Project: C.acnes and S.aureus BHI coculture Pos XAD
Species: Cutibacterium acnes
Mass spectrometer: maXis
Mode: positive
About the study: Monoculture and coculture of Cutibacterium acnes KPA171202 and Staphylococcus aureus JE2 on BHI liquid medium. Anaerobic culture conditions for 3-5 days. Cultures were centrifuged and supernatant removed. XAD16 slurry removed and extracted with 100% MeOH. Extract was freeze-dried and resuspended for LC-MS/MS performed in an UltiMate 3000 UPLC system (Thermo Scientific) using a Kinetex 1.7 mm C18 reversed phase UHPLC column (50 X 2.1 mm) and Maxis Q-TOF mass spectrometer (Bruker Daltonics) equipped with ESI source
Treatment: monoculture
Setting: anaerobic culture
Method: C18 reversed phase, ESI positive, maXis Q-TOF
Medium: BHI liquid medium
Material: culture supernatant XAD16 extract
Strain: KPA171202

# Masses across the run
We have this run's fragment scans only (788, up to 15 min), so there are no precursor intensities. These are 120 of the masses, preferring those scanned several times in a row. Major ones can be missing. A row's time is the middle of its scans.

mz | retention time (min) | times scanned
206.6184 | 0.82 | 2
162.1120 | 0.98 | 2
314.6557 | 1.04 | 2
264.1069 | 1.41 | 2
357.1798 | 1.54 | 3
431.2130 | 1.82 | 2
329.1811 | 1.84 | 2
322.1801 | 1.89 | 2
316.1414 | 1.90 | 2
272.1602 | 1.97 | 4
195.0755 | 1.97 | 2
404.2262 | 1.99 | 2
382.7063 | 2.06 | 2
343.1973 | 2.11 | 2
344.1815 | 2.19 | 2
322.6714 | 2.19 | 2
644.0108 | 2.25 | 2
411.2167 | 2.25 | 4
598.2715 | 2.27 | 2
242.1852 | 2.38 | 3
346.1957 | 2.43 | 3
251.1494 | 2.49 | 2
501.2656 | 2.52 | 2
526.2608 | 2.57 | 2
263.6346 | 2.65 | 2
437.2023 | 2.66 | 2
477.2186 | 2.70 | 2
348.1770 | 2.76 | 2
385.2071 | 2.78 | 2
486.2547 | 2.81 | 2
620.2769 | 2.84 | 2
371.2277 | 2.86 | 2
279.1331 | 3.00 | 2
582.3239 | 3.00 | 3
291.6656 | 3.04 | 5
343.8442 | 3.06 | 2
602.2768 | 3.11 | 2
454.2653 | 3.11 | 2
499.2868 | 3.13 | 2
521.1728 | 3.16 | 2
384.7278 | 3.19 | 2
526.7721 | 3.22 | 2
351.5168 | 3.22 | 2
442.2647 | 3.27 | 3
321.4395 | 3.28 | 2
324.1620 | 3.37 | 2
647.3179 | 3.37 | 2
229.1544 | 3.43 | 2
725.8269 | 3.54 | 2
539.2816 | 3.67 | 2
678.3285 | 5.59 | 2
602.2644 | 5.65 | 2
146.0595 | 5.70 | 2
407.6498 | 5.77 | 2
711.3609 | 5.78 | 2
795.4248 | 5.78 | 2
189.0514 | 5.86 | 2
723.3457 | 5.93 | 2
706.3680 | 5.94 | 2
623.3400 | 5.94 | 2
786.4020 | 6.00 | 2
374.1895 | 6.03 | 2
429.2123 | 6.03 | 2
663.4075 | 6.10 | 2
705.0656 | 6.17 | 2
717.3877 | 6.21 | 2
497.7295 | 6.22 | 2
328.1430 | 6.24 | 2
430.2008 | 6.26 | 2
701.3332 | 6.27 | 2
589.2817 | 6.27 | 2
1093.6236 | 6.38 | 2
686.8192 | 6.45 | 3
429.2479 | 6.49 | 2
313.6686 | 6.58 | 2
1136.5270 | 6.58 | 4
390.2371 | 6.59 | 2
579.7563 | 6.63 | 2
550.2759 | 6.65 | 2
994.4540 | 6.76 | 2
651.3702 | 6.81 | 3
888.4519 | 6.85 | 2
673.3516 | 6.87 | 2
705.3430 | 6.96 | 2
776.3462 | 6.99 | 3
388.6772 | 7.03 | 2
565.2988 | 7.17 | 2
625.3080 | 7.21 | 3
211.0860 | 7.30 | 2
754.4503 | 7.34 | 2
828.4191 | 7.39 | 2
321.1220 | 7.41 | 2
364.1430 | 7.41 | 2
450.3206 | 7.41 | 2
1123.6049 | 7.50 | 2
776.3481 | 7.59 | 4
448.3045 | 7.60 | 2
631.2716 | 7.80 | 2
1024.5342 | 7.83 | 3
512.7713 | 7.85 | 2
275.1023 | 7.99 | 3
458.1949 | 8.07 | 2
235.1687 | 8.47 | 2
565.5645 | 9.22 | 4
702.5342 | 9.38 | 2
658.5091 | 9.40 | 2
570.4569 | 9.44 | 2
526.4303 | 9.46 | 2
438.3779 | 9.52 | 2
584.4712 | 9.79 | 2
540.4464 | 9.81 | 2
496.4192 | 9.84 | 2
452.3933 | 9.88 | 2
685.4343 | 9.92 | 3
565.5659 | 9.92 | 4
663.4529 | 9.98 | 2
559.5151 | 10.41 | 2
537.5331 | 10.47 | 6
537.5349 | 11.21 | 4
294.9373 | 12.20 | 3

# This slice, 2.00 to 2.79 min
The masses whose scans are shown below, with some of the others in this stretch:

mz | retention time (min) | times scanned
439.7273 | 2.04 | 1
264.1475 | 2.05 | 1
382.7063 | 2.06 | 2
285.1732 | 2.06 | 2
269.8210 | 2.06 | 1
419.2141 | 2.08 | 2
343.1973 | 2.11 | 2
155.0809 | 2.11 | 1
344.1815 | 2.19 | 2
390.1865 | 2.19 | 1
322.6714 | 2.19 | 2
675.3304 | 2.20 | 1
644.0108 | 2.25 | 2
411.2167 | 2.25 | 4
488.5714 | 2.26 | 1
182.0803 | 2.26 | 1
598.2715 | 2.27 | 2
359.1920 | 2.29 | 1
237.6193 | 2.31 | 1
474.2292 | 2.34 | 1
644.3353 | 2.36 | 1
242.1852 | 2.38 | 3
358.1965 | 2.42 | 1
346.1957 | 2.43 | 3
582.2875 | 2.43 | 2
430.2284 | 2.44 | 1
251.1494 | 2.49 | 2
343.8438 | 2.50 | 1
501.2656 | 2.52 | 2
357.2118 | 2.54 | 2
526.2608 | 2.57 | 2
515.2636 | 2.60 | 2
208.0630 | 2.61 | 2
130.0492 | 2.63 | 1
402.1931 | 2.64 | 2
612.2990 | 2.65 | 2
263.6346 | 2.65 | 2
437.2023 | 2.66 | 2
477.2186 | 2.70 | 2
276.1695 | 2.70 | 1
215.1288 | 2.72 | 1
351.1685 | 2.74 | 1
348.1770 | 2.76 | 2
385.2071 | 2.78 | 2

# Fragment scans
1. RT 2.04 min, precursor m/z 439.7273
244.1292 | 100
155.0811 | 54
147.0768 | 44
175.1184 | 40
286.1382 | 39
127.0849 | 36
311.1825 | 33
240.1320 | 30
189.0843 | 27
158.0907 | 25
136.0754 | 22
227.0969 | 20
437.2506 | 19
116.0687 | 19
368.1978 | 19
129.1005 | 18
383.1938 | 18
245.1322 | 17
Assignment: No confident formula. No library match.

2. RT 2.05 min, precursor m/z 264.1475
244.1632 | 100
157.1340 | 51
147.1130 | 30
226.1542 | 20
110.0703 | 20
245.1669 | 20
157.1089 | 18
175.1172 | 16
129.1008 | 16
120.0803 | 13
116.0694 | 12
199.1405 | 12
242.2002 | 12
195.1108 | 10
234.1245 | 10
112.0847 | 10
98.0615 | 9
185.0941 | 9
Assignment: Fragments with one fitting formula: 157.1340 C8H17N2O+, 120.0803 C8H10N+, 116.0694 C5H10NO2+, 110.0703 C5H8N3+. Possible markers: 110.0703 (histidine immonium). No confident formula. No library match.

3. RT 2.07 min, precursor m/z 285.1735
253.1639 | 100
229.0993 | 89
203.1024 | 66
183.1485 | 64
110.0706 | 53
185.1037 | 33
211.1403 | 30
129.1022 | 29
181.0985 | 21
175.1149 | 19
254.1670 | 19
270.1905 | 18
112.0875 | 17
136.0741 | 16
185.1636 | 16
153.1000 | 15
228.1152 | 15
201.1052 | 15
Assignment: Fragments with one fitting formula: 129.1022 C6H13N2O+. No confident formula. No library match.

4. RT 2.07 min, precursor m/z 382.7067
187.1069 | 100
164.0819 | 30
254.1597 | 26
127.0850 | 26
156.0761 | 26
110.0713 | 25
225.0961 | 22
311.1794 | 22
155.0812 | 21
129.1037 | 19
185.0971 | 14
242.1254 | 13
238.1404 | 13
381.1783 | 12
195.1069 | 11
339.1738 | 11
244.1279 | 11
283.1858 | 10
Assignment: No confident formula. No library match.

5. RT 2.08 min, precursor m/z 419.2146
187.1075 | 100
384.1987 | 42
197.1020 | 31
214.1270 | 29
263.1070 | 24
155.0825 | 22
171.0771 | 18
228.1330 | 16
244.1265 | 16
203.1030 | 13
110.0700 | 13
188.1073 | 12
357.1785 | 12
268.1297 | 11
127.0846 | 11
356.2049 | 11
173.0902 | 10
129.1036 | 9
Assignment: No confident formula. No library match.

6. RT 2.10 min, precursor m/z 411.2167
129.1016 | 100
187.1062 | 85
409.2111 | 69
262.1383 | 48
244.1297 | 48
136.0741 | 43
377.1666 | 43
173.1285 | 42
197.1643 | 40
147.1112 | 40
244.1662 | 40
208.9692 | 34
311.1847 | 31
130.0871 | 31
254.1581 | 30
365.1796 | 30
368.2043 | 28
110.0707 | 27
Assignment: Fragments with one fitting formula: 147.1112 C6H15N2O2+. No confident formula. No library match.

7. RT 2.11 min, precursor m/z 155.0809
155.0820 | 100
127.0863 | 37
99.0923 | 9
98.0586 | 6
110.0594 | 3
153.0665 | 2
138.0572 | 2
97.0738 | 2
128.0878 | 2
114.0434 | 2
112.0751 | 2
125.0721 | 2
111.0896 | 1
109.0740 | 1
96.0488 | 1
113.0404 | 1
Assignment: [M+H]+ of C7H10N2O2; a weak lead is Cyclo-prolylglycine, O=C1NCC(=O)N2CCCC12 or something close to it. Estimated probability 0.63. Likely class: Carboxylic acids and derivatives. A better scan would help confirm this.
Peak formulas, by exact mass: 98.0586: C5H8NO+ | 99.0923: C5H11N2+ | 110.0594: C6H8NO+ | 112.0751: C6H10NO+ | 127.0863: C6H11N2O+ | 155.0820: C7H11N2O2+ precursor

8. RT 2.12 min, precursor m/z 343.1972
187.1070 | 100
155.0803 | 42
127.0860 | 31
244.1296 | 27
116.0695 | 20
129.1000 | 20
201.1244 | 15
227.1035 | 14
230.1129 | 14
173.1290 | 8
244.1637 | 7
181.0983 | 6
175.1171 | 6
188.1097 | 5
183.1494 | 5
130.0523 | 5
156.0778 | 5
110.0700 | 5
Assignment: C15H27N4O5+; most likely C15H26N4O5 as [M+H]+. No structure assigned. Estimated probability 0.96. Likely class: Polypeptides.
Peak formulas, by exact mass: 110.0700: C5H8N3+ | 116.0695: C5H10NO2+ | 127.0860: C6H11N2O+ | 155.0803: C7H11N2O2+ | 173.1290: C8H17N2O2+ | 183.1494: C10H19N2O+ | 187.1070: C8H15N2O3+ | 201.1244: C12H15N3+• | 227.1035: C13H13N3O+• | 230.1129: C9H16N3O4+ | 244.1637: C11H22N3O3+
Structure candidates for C15H26N4O5 [M+H]+, most likely first: CC(NC(=O)C1CCCN1C(=O)CNC(=O)C(N)C(C)C)C(=O)O (in silico), p=0.12 | other, p=0.88

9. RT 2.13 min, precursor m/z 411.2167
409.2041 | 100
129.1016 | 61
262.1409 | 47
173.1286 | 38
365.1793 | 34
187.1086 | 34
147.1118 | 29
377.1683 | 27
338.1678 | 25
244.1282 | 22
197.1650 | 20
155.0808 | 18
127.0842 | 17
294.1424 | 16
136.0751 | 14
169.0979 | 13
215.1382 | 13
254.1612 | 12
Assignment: Fragments with one fitting formula: 147.1118 C6H15N2O2+. No confident formula. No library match.

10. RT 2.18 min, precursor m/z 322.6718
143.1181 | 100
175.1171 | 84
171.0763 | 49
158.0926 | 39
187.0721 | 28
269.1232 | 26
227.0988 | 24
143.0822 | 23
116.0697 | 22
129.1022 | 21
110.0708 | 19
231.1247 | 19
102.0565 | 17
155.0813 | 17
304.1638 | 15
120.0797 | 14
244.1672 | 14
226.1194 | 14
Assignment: Fragments with one fitting formula: 116.0697 C5H10NO2+. No confident formula. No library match.

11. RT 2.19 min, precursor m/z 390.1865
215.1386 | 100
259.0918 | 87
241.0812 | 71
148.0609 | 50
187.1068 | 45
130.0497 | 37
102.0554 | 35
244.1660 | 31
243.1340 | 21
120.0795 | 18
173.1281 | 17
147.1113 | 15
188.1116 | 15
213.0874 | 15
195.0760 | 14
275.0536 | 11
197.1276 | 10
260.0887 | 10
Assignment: C16H28N3O8+; most likely C16H27N3O8 as [M+H]+. No structure assigned. Estimated probability 0.98.
Peak formulas, by exact mass: 102.0554: C4H8NO2+ | 120.0795: C8H10N+ | 130.0497: C5H8NO3+ | 147.1113: C6H15N2O2+ | 148.0609: C5H10NO4+ | 173.1281: C8H17N2O2+ | 187.1068: C8H15N2O3+ | 195.0760: C9H11N2O3+ | 197.1276: C10H17N2O2+ | 213.0874: C9H13N2O4+ | 215.1386: C10H19N2O3+ | 241.0812: C10H13N2O5+ | 243.1340: C11H19N2O4+ | 259.0918: C10H15N2O6+
Structure candidates for C16H27N3O8 [M+H]+, most likely first: Ile-Glu-Glu, CCC(C)C(N)C(=O)NC(CCC(=O)O)C(=O)NC(CCC(=O)O)C(=O)O, p=0.08 | Leu-Glu-Glu, CC(C)CC(N)C(=O)NC(CCC(=O)O)C(=O)NC(CCC(=O)O)C(=O)O, p=0.08 | other, p=0.84

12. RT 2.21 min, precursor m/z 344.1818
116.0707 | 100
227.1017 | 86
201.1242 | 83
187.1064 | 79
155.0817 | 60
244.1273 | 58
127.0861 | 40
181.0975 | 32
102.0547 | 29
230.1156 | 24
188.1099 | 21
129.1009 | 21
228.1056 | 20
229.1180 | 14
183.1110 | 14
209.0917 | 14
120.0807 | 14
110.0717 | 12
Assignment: Best ion formula, uncertain: C15H26N3O6+. Estimated probability 0.87.
Peak formulas, by exact mass: 102.0547: C4H8NO2+ | 110.0717: C5H8N3+ | 116.0707: C5H10NO2+ | 120.0807: C8H10N+ | 127.0861: C6H11N2O+ | 129.1009: C6H13N2O+ | 155.0817: C7H11N2O2+ | 181.0975: C9H13N2O2+ | 183.1110: C9H15N2O2+ | 187.1064: C8H15N2O3+ | 201.1242: C12H15N3+• | 209.0917: C10H13N2O3+ | 227.1017: C10H15N2O4+ | 229.1180: C10H17N2O4+ | 230.1156: C14H16NO2+ | 244.1273: C10H18N3O4+

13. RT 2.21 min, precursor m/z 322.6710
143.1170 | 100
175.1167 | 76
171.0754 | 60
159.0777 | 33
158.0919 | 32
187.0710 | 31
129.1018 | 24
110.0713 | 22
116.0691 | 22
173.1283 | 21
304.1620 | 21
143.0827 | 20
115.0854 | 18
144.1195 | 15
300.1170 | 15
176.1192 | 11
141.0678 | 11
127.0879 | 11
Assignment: Fragments with one fitting formula: 116.0691 C5H10NO2+, 115.0854 C5H11N2O+. No confident formula. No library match.

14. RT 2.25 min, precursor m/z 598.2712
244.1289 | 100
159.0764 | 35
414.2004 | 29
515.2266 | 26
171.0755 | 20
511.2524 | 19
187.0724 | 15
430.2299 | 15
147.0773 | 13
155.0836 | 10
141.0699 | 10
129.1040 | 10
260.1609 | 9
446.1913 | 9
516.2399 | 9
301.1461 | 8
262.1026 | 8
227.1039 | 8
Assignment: Fragments with one fitting formula: 171.0755 C7H11N2O3+, 141.0699 C11H9+. No confident formula. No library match.

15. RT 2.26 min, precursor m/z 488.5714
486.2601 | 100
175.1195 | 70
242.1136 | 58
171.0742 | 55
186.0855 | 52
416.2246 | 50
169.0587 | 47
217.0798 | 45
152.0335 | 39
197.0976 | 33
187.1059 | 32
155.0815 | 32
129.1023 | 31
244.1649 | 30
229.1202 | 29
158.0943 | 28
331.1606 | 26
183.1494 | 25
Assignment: Fragments with one fitting formula: 129.1023 C6H13N2O+. No confident formula. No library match.

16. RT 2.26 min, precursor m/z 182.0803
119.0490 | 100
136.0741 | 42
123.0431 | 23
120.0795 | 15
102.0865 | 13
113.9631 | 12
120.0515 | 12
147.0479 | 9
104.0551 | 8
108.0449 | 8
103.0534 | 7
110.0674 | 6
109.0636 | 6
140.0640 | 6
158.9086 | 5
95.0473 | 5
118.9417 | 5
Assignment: C9H12NO3+; most likely C9H11NO3 as [M+H]+. No structure assigned. Estimated probability 0.97. Likely class: Carboxylic acids and derivatives.
Peak formulas, by exact mass: 103.0534: C8H7+ | 108.0449: C6H6NO+ | 109.0636: C7H9O+ | 119.0490: C8H7O+ | 120.0795: C8H10N+ | 123.0431: C7H7O2+ | 136.0741: C8H10NO+

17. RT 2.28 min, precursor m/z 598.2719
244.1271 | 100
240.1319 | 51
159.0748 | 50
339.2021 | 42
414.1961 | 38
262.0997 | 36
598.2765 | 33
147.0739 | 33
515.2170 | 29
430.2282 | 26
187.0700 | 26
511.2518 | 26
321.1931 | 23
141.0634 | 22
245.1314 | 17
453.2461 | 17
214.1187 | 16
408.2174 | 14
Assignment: No confident formula. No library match.

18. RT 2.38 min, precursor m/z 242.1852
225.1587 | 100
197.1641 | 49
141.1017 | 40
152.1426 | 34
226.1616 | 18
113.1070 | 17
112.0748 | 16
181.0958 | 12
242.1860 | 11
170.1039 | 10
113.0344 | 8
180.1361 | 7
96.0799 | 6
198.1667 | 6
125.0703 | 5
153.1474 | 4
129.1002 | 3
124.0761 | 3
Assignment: C12H24N3O2+; most likely C12H23N3O2 as [M+H]+. No structure assigned. Estimated probability 0.85.
Peak formulas, by exact mass: 96.0799: C6H10N+ | 112.0748: C6H10NO+ | 113.0344: C4H5N2O2+ | 113.1070: C6H13N2+ | 125.0703: C6H9N2O+ | 141.1017: C7H13N2O+ | 152.1426: C10H18N+ | 197.1641: C11H21N2O+ | 225.1587: C12H21N2O2+ | 242.1860: C12H24N3O2+ precursor
Structure candidates for C12H23N3O2 [M+H]+, most likely first: 3-(4-aminobutyl)-6-(2-methylpropyl)piperazine-2,5-dione, CC(C)CC1NC(=O)C(CCCCN)NC1=O, p=0.25 | 3-(4-aminobutyl)-6-[(2S)-butan-2-yl]piperazine-2,5-dione, CCC(C)C1NC(=O)C(CCCCN)NC1=O (in silico), p=0.06 | other, p=0.69

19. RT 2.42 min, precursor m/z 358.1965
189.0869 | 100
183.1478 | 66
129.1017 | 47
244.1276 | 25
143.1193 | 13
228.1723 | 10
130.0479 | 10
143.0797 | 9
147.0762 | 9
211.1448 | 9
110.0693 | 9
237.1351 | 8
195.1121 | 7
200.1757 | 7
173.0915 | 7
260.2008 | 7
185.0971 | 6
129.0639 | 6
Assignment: C16H28N3O6+; most likely C16H27N3O6 as [M+H]+. No structure assigned. Estimated probability 0.90.
Peak formulas, by exact mass: 129.1017: C6H13N2O+ | 147.0762: C5H11N2O3+ | 173.0915: C7H13N2O3+ | 183.1478: C10H19N2O+ | 189.0869: C7H13N2O4+ | 195.1121: C10H15N2O2+ | 200.1757: C10H22N3O+ | 211.1448: C11H19N2O2+ | 244.1276: C10H18N3O4+

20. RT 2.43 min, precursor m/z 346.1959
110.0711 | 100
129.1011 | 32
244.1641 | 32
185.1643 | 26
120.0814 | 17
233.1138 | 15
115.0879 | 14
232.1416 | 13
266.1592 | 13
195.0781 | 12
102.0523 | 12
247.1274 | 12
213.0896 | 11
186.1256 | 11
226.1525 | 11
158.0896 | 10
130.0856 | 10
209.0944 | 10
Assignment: Fragments with one fitting formula: 120.0814 C8H10N+. Possible markers: 120.0814 (phenylalanine immonium). Formula candidates: C15H28N3O6+, score 0.18. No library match.

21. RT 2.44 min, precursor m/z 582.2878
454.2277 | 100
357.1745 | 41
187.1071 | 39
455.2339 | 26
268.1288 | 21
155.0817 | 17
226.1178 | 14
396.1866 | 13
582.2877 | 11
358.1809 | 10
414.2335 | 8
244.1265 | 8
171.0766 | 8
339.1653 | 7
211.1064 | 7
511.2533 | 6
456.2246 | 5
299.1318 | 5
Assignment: C25H40N7O9+; most likely C25H39N7O9 as [M+H]+. No structure assigned. Estimated probability 0.76.
Peak formulas, by exact mass: 155.0817: C7H11N2O2+ | 171.0766: C7H11N2O3+ | 187.1071: C8H15N2O3+ | 211.1064: C10H15N2O3+ | 226.1178: C10H16N3O3+ | 357.1745: C15H25N4O6+ | 396.1866: C17H26N5O6+ | 414.2335: C18H32N5O6+ | 454.2277: C20H32N5O7+ | 456.2246: C23H30N5O5+ | 582.2877: C25H40N7O9+ precursor
Structure candidates for C25H39N7O9 [M+H]+, most likely first: CC(N)C(=O)NCC(=O)N1CCCC1C(=O)N1CC(O)CC1C(=O)NCC(=O)N1CCCC1C(=O)NC(C)C(=O)O (in silico), p=0.16 | other, p=0.84

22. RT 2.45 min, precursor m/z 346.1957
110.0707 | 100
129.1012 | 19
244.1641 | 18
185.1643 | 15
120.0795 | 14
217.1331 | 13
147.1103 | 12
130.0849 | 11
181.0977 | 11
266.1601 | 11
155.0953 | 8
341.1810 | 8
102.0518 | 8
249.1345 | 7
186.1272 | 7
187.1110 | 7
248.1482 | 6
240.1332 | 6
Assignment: Best ion formula, uncertain: C15H28N3O6+. This spectrum alone may not be enough to confirm it. Estimated probability 0.71.
Peak formulas, by exact mass: 110.0707: C5H8N3+ | 120.0795: C8H10N+ | 129.1012: C6H13N2O+ | 130.0849: C6H12NO2+ | 181.0977: C9H13N2O2+ | 185.1643: C10H21N2O+ | 186.1272: C13H16N+ | 187.1110: C13H15O+ | 217.1331: C13H17N2O+ | 240.1332: C11H18N3O3+ | 244.1641: C11H22N3O3+ | 248.1482: C11H22NO5+ | 266.1601: C11H24NO6+
Structure candidates for C15H27N3O6 [M+H]+, most likely first: Glu-Val-Val, CC(C)C(NC(=O)C(NC(=O)C(N)CCC(=O)O)C(C)C)C(=O)O, p=0.30 | other, p=0.70

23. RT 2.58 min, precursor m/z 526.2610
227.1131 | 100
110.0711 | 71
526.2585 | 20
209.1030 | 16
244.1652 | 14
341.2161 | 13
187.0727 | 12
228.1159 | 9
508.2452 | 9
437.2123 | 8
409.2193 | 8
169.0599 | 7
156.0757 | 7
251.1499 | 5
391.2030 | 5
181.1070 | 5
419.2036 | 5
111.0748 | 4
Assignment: [M+H]+ of C22H35N7O8; a weak lead is CC(C)CC(NC(=O)CNC(=O)C(N)CCC(=O)O)C(=O)NC(Cc1cnc[nH]1)C(=O)NC(C)C(=O)O or something close to it. Estimated probability 0.52. Likely class: Polypeptides.
Peak formulas, by exact mass: 110.0711: C5H8N3+ | 156.0757: C6H10N3O2+ | 169.0599: C7H9N2O3+ | 187.0727: C8H7N6+ | 209.1030: C9H13N4O2+ | 244.1652: C11H22N3O3+ | 251.1499: C12H19N4O2+ | 409.2193: C18H29N6O5+ | 419.2036: C19H27N6O5+ | 437.2123: C19H29N6O6+ | 526.2585: C22H36N7O8+ precursor
Structure candidates for C22H35N7O8 [M+H]+, most likely first: CC(C)CC(NC(=O)CNC(=O)C(N)CCC(=O)O)C(=O)NC(Cc1cnc[nH]1)C(=O)NC(C)C(=O)O, p=0.24 | CCC(C)C(NC(=O)CNC(=O)C(N)CCC(=O)O)C(=O)NC(Cc1cnc[nH]1)C(=O)NC(C)C(=O)O (in silico), p=0.03 | other, p=0.73

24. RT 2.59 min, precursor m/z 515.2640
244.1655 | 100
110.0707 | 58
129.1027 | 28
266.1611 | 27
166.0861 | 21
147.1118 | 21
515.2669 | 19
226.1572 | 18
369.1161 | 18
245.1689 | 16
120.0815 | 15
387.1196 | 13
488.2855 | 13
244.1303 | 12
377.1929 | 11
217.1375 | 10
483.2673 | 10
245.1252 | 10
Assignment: Fragments with one fitting formula: 147.1118 C6H15N2O2+, 129.1027 C6H13N2O+. No confident formula. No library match.

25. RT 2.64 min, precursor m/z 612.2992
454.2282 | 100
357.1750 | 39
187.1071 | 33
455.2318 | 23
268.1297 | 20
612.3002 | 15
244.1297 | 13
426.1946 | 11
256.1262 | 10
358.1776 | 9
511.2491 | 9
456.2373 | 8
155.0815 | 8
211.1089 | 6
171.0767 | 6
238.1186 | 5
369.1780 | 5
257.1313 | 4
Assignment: Best ion formula, uncertain: C26H42N7O10+. Estimated probability 0.68.
Peak formulas, by exact mass: 155.0815: C7H11N2O2+ | 171.0767: C7H11N2O3+ | 187.1071: C8H15N2O3+ | 238.1186: C11H16N3O3+ | 454.2282: C20H32N5O7+ | 511.2491: C22H35N6O8+ | 612.3002: C26H42N7O10+ precursor

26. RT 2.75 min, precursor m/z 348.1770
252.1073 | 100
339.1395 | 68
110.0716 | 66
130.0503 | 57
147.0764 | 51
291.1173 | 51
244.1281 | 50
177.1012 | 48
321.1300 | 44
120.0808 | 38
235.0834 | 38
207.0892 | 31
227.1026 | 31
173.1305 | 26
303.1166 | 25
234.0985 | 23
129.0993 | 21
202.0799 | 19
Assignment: Fragments with one fitting formula: 130.0503 C5H8NO3+, 120.0808 C8H10N+. Possible markers: 120.0808 (phenylalanine immonium). No confident formula. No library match.

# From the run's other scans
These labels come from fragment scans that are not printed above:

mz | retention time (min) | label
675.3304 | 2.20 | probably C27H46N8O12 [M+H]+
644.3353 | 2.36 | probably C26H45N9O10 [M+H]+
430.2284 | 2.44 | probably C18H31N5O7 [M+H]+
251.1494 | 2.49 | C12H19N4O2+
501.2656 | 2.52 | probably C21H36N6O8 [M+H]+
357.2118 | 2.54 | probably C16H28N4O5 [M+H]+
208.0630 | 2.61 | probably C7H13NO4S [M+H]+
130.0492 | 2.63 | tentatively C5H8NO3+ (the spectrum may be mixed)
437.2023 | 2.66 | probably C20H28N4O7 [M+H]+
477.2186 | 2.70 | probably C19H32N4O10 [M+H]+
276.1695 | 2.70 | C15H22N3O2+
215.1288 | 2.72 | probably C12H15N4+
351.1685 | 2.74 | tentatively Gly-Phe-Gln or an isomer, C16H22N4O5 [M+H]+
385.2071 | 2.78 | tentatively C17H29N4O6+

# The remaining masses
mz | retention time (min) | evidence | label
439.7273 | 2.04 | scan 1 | unknown
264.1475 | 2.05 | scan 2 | unknown
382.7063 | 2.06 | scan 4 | unknown
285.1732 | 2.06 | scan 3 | unknown
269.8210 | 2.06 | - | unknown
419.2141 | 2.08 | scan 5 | unknown
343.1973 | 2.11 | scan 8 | probably C15H26N4O5 [M+H]+
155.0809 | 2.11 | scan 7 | tentatively Cyclo-prolylglycine or an isomer, C7H10N2O2 [M+H]+
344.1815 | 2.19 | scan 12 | tentatively C15H26N3O6+
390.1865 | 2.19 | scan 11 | probably C16H27N3O8 [M+H]+
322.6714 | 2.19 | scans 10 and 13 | unknown
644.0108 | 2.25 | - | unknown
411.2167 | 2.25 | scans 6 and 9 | unknown
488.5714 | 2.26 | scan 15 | unknown
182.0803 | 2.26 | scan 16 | probably C9H11NO3 [M+H]+
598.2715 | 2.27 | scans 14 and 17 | unknown
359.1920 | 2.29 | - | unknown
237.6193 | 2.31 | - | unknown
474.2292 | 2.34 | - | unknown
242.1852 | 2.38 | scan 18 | probably C12H23N3O2 [M+H]+
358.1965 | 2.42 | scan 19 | probably C16H27N3O6 [M+H]+
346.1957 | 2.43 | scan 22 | tentatively C15H28N3O6+
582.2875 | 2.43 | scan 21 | probably C25H39N7O9 [M+H]+
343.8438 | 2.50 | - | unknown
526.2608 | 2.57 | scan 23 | tentatively CC(C)CC(NC(=O)CNC(=O)C(N)CCC(=O)O)C(=O)NC(Cc1cnc[nH]1)C(=O)NC(C)C(=O)O or an isomer, C22H35N7O8 [M+H]+
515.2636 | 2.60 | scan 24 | unknown
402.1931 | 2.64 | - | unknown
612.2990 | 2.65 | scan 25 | tentatively C26H42N7O10+
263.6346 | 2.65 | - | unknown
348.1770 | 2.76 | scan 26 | unknown